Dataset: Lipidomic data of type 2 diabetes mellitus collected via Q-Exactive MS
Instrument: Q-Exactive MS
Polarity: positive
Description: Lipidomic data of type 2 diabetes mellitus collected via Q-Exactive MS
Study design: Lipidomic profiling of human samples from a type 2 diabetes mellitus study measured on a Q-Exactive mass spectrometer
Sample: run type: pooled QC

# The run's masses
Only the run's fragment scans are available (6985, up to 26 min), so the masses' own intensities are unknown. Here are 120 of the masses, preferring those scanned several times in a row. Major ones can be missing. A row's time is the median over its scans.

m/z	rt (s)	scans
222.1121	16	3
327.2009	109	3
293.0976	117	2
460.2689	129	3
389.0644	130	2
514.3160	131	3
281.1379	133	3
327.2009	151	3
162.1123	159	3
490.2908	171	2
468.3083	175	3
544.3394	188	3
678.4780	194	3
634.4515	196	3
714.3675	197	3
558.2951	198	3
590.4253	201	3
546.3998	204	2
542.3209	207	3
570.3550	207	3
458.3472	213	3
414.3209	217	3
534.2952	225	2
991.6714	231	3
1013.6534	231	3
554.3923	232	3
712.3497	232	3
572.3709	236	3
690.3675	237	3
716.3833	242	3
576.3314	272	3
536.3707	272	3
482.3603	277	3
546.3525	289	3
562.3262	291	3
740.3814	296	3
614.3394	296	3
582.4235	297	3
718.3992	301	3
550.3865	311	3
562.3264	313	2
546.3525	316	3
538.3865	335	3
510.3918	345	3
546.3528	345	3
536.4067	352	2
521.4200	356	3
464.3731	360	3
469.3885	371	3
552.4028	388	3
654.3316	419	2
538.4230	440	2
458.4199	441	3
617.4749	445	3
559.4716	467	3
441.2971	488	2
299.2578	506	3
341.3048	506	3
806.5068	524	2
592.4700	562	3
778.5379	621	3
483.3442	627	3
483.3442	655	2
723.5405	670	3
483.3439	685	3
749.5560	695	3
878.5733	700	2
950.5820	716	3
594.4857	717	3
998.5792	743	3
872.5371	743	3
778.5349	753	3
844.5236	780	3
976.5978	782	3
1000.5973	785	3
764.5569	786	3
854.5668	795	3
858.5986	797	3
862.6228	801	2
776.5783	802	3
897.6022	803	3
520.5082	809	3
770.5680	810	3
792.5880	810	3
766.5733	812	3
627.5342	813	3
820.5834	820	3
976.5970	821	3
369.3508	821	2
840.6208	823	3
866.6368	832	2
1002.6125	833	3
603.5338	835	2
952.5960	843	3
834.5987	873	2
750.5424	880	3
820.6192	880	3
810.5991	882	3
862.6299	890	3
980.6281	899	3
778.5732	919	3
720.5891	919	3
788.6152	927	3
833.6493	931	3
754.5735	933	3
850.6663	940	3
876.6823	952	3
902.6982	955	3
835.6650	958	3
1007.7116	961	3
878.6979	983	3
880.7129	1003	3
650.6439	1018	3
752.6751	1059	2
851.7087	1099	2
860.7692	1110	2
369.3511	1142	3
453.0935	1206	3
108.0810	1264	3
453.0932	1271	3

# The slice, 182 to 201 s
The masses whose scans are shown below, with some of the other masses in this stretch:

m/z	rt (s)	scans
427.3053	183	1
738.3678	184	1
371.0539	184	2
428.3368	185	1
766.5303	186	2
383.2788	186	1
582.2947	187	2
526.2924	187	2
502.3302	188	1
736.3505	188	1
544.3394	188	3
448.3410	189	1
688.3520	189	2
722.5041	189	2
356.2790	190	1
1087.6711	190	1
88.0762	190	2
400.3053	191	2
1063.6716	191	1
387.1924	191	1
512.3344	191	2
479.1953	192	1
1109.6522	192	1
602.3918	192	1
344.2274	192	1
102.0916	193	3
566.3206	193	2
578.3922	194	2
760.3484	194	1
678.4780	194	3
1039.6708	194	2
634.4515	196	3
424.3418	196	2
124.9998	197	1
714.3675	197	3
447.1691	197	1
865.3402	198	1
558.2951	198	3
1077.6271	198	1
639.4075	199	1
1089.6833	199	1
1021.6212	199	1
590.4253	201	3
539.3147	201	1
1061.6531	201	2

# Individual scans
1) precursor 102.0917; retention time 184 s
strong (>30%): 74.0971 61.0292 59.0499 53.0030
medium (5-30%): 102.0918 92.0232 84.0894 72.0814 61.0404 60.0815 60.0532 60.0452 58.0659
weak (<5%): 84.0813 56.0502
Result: Best ion formula, uncertain: C5H12NO+. Estimated probability 0.90.
Peak formulas, by exact mass:
m/z 102.0918 C5H12NO+ precursor
m/z 74.0971 C4H12N+
m/z 72.0814 C4H10N+
m/z 60.0815 C3H10N+
m/z 60.0452 C2H6NO+
m/z 59.0499 C3H7O+
m/z 58.0659 C3H8N+
m/z 56.0502 C3H6N+

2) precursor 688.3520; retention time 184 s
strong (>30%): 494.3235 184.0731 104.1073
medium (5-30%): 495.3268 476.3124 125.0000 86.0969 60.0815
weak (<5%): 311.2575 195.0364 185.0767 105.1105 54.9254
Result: Fragments with one fitting formula: 104.1073 C5H14NO+, 86.0969 C5H12N+. Commonly read as 104.1073 (choline), though other structures fit.

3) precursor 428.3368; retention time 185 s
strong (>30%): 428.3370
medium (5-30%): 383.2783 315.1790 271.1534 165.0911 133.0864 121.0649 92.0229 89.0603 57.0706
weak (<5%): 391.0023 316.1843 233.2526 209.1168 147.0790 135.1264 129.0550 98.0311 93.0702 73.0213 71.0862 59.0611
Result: Composition C24H46NO5+; not identified further. Estimated probability 0.96.
Peak formulas, by exact mass:
m/z 428.3370 C24H46NO5+ precursor
m/z 209.1168 C12H17O3+
m/z 165.0911 C10H13O2+
m/z 129.0550 C6H9O3+
m/z 121.0649 C8H9O+
m/z 93.0702 C7H9+
m/z 71.0862 C5H11+
m/z 57.0706 C4H9+

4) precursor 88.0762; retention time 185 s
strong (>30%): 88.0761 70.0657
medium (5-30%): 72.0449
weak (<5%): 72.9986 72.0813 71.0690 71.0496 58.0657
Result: Likely formula C4H9NO ([M+H]+, ion C4H10NO+). Estimated probability 0.83.
Peak formulas, by exact mass:
m/z 88.0761 C4H10NO+ precursor
m/z 72.0449 C3H6NO+
m/z 70.0657 C4H8N+
m/z 58.0657 C3H8N+

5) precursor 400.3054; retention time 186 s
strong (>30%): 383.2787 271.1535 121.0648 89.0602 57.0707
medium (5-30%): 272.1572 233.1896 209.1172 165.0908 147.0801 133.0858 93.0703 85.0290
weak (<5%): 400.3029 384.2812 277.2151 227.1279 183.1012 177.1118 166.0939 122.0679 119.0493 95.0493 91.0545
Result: Composition C22H42NO5+; not identified further. Estimated probability 1.00.
Peak formulas, by exact mass:
m/z 400.3029 C22H42NO5+ precursor
m/z 209.1172 C12H17O3+
m/z 165.0908 C10H13O2+
m/z 147.0801 C10H11O+
m/z 121.0648 C8H9O+
m/z 93.0703 C7H9+
m/z 85.0290 C4H5O2+
m/z 57.0707 C4H9+

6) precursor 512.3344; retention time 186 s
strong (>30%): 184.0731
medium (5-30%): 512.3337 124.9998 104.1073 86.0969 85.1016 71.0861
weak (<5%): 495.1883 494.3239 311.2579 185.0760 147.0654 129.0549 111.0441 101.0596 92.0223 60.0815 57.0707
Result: Composition C24H51NO8P+; not identified further. Estimated probability 0.98.
Peak formulas, by exact mass:
m/z 512.3337 C24H51NO8P+ precursor
m/z 184.0731 C5H15NO4P+
m/z 124.9998 C2H6O4P+
m/z 104.1073 C5H14NO+
m/z 86.0969 C5H12N+
m/z 85.1016 C6H13+
m/z 71.0861 C5H11+
m/z 60.0815 C3H10N+
m/z 57.0707 C4H9+

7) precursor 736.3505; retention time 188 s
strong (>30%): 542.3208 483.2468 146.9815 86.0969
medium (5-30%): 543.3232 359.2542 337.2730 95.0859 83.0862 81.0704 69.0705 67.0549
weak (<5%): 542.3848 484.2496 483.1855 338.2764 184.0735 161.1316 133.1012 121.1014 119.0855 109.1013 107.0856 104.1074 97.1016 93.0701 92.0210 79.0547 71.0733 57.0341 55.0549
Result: Fragments with one fitting formula: 95.0859 C7H11+, 86.0969 C5H12N+, 83.0862 C6H11+, 81.0704 C6H9+, 69.0705 C5H9+, 67.0549 C5H7+.

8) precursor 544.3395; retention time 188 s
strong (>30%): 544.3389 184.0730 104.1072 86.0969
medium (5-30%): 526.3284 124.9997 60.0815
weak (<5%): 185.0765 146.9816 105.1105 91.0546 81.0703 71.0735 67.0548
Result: Lipid: LPC 20:4 (C28H50NO7P, [M+H]+).
Peak formulas, by exact mass:
m/z 544.3389 C28H51NO7P+ precursor
m/z 184.0730 C5H15NO4P+
m/z 124.9997 C2H6O4P+
m/z 104.1072 C5H14NO+
m/z 86.0969 C5H12N+
m/z 60.0815 C3H10N+

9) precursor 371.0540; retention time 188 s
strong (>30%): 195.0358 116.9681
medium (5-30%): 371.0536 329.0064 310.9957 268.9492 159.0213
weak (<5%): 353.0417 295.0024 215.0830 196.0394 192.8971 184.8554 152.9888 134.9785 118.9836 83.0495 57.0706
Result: Likely metal adduct ion. Estimated probability 0.78.

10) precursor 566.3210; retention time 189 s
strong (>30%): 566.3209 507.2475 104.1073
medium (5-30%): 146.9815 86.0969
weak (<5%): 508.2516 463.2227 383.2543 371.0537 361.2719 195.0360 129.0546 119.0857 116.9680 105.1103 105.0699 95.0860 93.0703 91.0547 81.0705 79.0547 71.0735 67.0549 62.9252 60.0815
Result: Comes out with scan 8, and the two masses fit one molecule, C28H50NO7P, as [M+H]+ there and [M+Na]+ here. A weak lead: LPC 20:4, C28H50NO7P, [M+Na]+. Estimated probability 0.55.
Peak formulas, by exact mass:
m/z 566.3209 C28H50NNaO7P+ precursor
m/z 146.9815 C2H5NaO4P+
m/z 104.1073 C5H14NO+
m/z 86.0969 C5H12N+

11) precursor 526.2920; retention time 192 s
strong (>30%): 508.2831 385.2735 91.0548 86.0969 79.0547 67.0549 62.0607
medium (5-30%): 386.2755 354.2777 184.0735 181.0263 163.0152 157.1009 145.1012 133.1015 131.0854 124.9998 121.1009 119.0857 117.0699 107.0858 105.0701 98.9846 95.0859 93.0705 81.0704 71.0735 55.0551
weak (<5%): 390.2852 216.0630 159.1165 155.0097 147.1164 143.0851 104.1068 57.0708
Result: Composition C27H45NO7P+; not identified further. Estimated probability 1.00.
Peak formulas, by exact mass:
m/z 508.2831 C27H43NO6P+
m/z 385.2735 C25H37O3+
m/z 184.0735 C5H15NO4P+
m/z 181.0263 C5H10O5P+
m/z 163.0152 C5H8O4P+
m/z 159.1165 C12H15+
m/z 157.1009 C12H13+
m/z 147.1164 C11H15+
m/z 145.1012 C11H13+
m/z 133.1015 C10H13+
m/z 131.0854 C10H11+
m/z 124.9998 C2H6O4P+
m/z 121.1009 C9H13+
m/z 119.0857 C9H11+
m/z 117.0699 C9H9+
m/z 107.0858 C8H11+
m/z 105.0701 C8H9+
m/z 98.9846 H4O4P+
m/z 95.0859 C7H11+
m/z 93.0705 C7H9+
m/z 91.0548 C7H7+
m/z 86.0969 C5H12N+
m/z 81.0704 C6H9+
m/z 79.0547 C6H7+
m/z 67.0549 C5H7+
m/z 62.0607 C2H8NO+
m/z 55.0551 C4H7+

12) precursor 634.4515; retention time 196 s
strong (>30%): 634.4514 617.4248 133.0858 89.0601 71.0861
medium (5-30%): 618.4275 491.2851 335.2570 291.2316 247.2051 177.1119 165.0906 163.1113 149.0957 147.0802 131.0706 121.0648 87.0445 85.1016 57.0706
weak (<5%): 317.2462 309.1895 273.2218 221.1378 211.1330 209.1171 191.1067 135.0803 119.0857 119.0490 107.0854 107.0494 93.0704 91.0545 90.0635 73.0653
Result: [M+NH4]+ of Nonoxynol-9 (C33H60O10); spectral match. CCCCCCCCCc1ccc(OCCOCCOCCOCCOCCOCCOCCOCCOCCO)cc1.
Peak formulas, by exact mass:
m/z 634.4514 C33H64NO10+ precursor
m/z 491.2851 C24H43O10+ (*c1ccc(OCCOCCOCCOCCOCCOCCOCCOCCOCCO)cc1)
m/z 291.2316 C19H31O2+ (*CCOCCOc1ccc(CCCCCCCCC)cc1)
m/z 273.2218 C19H29O+
m/z 211.1330 C12H19O3+
m/z 209.1171 C12H17O3+
m/z 191.1067 C12H15O2+
m/z 177.1119 C8H17O4+ (*CCOCCOCCOCCO)
m/z 165.0906 C10H13O2+
m/z 163.1113 C11H15O+
m/z 149.0957 C10H13O+
m/z 147.0802 C10H11O+
m/z 135.0803 C9H11O+
m/z 133.0858 C6H13O3+ (*CCOCCOCCO)
m/z 131.0706 C6H11O3+
m/z 121.0648 C8H9O+
m/z 119.0857 C9H11+
m/z 119.0490 C8H7O+
m/z 93.0704 C7H9+
m/z 91.0545 C7H7+ benzyl/tropylium
m/z 89.0601 C4H9O2+ (*CCOCCO)
m/z 87.0445 C4H7O2+
m/z 85.1016 C6H13+ (*CCCCCC)
m/z 71.0861 C5H11+ (*CCCCC)
m/z 57.0706 C4H9+ (*CCCC)

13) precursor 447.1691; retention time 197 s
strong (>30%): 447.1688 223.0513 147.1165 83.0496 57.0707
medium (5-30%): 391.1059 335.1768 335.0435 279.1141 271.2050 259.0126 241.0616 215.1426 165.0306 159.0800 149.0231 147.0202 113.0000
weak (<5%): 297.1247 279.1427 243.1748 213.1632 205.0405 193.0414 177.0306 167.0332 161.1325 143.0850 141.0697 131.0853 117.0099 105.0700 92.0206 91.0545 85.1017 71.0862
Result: Fragments with one fitting formula: 141.0697 C11H9+, 105.0700 C8H9+, 91.0545 C7H7+, 85.1017 C6H13+, 83.0496 C5H7O+, 71.0862 C5H11+.

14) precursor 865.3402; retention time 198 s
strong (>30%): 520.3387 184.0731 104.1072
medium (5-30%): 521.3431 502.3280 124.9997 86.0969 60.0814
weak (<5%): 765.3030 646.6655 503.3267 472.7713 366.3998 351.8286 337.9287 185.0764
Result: Fragments with one fitting formula: 104.1072 C5H14NO+, 86.0969 C5H12N+, 60.0814 C3H10N+. Commonly read as 104.1072 (choline), though other structures fit.

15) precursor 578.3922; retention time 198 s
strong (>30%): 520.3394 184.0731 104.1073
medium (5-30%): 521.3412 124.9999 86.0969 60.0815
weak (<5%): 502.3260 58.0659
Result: Fragments with one fitting formula: 104.1073 C5H14NO+, 86.0969 C5H12N+. Commonly read as 104.1073 (choline), though other structures fit.

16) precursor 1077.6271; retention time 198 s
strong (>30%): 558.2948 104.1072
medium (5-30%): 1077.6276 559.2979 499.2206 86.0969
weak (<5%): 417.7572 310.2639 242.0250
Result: Best ion formula, uncertain: C52H100KN2O14P2+. This ion alone may not settle the call. Estimated probability 0.63.
Peak formulas, by exact mass:
m/z 1077.6276 C52H100KN2O14P2+ precursor
m/z 104.1072 C5H14NO+
m/z 86.0969 C5H12N+

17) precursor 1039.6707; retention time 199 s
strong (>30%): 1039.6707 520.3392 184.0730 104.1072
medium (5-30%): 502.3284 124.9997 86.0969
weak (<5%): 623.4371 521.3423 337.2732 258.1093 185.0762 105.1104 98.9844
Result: Best ion formula, uncertain: C52H101N2O14P2+. Estimated probability 0.84. Likely class: Glycerophospholipids.
Peak formulas, by exact mass:
m/z 1039.6707 C52H101N2O14P2+ precursor
m/z 184.0730 C5H15NO4P+
m/z 124.9997 C2H6O4P+
m/z 104.1072 C5H14NO+
m/z 86.0969 C5H12N+

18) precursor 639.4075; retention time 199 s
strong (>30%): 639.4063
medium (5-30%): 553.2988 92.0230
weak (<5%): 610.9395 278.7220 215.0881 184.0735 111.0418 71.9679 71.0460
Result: Elutes with scan 12, and the two masses fit one molecule, C33H60O10, as [M+NH4]+ there and [M+Na]+ here. Tentatively Nonoxynol-9, CCCCCCCCCc1ccc(OCCOCCOCCOCCOCCOCCOCCOCCOCCO)cc1 (C33H60O10, [M+Na]+). This ion alone may not settle the call. Estimated probability 0.53.
Peak formulas, by exact mass:
m/z 639.4063 C33H60NaO10+ precursor
m/z 553.2988 C27H46NaO10+
m/z 111.0418 C4H8NaO2+

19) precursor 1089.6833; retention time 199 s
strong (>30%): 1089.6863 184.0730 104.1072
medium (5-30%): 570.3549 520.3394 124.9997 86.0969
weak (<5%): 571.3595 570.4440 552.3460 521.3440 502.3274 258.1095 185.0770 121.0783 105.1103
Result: Fragments with one fitting formula: 104.1072 C5H14NO+, 86.0969 C5H12N+. Commonly read as 104.1072 (choline), though other structures fit.

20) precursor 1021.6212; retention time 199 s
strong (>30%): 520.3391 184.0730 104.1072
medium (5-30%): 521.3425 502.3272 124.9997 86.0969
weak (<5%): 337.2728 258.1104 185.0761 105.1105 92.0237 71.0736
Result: Fragments with one fitting formula: 104.1072 C5H14NO+, 86.0969 C5H12N+. Commonly read as 104.1072 (choline), though other structures fit.

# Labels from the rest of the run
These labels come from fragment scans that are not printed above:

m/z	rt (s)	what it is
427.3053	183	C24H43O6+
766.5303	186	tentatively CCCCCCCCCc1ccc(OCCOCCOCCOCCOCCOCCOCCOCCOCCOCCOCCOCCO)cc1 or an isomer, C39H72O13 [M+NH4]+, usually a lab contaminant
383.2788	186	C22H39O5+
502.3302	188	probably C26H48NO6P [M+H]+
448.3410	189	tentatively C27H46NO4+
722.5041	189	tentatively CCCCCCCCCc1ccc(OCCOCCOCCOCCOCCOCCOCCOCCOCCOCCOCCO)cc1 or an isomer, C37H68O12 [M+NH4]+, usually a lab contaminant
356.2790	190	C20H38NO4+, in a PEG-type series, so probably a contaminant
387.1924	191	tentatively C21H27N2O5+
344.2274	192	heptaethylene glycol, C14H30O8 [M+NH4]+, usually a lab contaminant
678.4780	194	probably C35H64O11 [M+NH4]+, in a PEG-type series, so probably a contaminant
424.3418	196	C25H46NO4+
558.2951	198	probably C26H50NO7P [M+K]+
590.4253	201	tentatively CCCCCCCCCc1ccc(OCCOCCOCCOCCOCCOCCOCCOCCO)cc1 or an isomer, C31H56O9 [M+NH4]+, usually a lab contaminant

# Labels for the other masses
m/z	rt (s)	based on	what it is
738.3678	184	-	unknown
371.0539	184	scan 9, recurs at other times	probably a metal adduct ion (perhaps background, or a peak's tail)
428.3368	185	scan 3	C24H46NO5+
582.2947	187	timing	probably [M+K]+ of the molecule that gives 544.3394 (LPC 20:4)
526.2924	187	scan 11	C27H45NO7P+
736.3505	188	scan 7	unknown
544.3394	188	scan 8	LPC 20:4, C28H50NO7P [M+H]+
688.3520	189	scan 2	unknown
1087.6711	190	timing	probably [2M+H]+ of the molecule that gives 544.3394 (LPC 20:4)
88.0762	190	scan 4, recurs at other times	probably C4H9NO [M+H]+ (perhaps background, or a peak's tail)
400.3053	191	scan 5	C22H42NO5+, in a PEG-type series, so probably a contaminant
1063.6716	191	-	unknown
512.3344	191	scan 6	C24H51NO8P+
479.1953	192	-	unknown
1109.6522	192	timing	probably [2M+Na]+ of the molecule that gives 544.3394 (LPC 20:4)
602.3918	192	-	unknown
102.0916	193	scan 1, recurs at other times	tentatively C5H12NO+ (perhaps background, or a peak's tail)
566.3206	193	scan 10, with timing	probably [M+Na]+ of the molecule that gives 544.3394 (LPC 20:4)
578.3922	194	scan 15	unknown
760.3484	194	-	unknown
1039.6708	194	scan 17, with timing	probably [2M+H]+ of the molecule that gives 558.2951 (C26H50NO7P)
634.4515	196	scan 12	putatively Nonoxynol-9, C33H60O10 [M+NH4]+, usually a lab contaminant
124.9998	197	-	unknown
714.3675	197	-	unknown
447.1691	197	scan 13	unknown
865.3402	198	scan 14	unknown
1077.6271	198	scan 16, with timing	probably [2M+K]+ of the molecule that gives 558.2951 (C26H50NO7P)
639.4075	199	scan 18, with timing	probably [M+Na]+ of the molecule that gives 634.4515 (putatively Nonoxynol-9), usually a lab contaminant
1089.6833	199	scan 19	unknown
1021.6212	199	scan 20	unknown
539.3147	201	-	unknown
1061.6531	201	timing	probably [2M+Na]+ of the molecule that gives 558.2951 (C26H50NO7P)

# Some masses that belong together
- At 188 s, 5 masses probably come from one molecule, LPC 20:4 (C28H50NO7P): 544.3394 [M+H]+, 566.3206 [M+Na]+, 582.2947 [M+K]+, 1087.6711 [2M+H]+ and 1109.6522 [2M+Na]+.
- At 196 s, 2 masses probably come from one molecule, putatively Nonoxynol-9 (C33H60O10), usually a lab contaminant: 634.4515 [M+NH4]+ and 639.4075 [M+Na]+.
- At 198 s, 4 masses probably come from one molecule, C26H50NO7P: 558.2951 [M+K]+, 1039.6708 [2M+H]+, 1061.6531 [2M+Na]+ and 1077.6271 [2M+K]+.